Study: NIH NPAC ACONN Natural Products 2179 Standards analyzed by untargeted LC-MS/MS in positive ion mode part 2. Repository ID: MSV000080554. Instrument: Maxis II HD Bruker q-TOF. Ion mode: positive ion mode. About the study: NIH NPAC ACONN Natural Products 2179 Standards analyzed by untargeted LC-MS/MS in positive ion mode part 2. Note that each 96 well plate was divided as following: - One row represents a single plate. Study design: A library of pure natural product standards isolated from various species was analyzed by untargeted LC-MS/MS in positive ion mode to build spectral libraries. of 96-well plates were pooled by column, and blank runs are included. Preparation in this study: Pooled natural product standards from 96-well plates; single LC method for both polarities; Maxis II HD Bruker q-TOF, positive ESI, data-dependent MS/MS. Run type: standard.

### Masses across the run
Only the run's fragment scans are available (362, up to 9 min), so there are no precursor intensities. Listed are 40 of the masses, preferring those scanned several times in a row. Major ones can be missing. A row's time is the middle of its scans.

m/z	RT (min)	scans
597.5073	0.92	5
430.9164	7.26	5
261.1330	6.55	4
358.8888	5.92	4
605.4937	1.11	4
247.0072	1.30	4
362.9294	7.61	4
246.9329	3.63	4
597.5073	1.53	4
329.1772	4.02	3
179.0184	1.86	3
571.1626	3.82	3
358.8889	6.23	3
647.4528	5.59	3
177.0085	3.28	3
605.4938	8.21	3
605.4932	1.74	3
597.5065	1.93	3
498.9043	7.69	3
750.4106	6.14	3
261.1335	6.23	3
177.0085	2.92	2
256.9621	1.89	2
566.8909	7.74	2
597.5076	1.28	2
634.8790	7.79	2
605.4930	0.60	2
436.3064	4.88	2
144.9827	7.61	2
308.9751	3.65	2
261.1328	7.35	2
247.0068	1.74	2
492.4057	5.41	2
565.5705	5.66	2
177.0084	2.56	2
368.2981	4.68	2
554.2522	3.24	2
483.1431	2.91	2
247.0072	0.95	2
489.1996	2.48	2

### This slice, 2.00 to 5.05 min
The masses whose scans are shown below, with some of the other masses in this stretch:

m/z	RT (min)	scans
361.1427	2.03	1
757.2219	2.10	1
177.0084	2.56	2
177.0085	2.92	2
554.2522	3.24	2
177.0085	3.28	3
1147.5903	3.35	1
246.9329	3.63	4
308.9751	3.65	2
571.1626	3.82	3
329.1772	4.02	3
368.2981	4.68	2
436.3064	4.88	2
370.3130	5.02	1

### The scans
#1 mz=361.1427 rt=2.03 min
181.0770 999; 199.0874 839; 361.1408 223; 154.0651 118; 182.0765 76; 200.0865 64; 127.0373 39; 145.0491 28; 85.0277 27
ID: Composition C18H21N2O6+; not identified further.

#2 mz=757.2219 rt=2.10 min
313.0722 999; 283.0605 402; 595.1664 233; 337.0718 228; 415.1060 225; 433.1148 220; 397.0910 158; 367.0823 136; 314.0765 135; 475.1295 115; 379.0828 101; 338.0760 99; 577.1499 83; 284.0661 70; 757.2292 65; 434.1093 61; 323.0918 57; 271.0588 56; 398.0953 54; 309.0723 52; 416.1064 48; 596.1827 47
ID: Composition C33H41O20+; not identified further. Class: Flavonoids.

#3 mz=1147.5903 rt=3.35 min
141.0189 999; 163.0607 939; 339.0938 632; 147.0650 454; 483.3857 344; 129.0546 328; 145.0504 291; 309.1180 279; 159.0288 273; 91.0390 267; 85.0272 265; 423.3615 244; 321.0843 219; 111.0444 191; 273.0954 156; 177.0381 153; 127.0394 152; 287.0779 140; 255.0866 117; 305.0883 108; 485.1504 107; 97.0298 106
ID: Composition C56H91O24+; not identified further.

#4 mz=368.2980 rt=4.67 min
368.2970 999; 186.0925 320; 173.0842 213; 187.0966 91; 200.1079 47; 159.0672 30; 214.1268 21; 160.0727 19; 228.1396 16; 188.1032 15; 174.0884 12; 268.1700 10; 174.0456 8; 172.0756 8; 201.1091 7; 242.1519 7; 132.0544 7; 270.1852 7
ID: Peaks explained: 228.1396 C15H18NO+, 200.1079 C13H14NO+, 186.0925 C12H12NO+. C25H38NO+; most likely C25H37NO as [M+H]+. No structure assigned. Class: Quinolines and derivatives.
Candidates for C25H37NO [M+H]+, with the chance of each:
  CCCCCCC=CCCCCCCCc1cc(=O)c2ccccc2n1C (in silico), p=13%
  none of these, p=87%

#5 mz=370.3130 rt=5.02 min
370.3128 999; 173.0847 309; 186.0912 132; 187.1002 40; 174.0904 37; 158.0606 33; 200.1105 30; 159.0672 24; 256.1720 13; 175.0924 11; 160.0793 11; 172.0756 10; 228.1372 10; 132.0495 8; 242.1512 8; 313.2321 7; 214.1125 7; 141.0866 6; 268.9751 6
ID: Fragment formulas: 186.0912 C12H12NO+, 158.0606 C10H8NO+. C25H40NO+; most likely C25H39NO as [M+H]+. No structure assigned. Class: Quinolines and derivatives.

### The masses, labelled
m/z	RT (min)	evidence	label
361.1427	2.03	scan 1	C18H21N2O6+
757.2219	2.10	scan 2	C33H41O20+
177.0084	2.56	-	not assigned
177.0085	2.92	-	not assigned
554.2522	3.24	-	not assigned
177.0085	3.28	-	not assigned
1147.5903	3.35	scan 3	C56H91O24+
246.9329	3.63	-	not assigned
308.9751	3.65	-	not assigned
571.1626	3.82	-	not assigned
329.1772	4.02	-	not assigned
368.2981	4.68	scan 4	probably C25H37NO [M+H]+
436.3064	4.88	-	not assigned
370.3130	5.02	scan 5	probably C25H39NO [M+H]+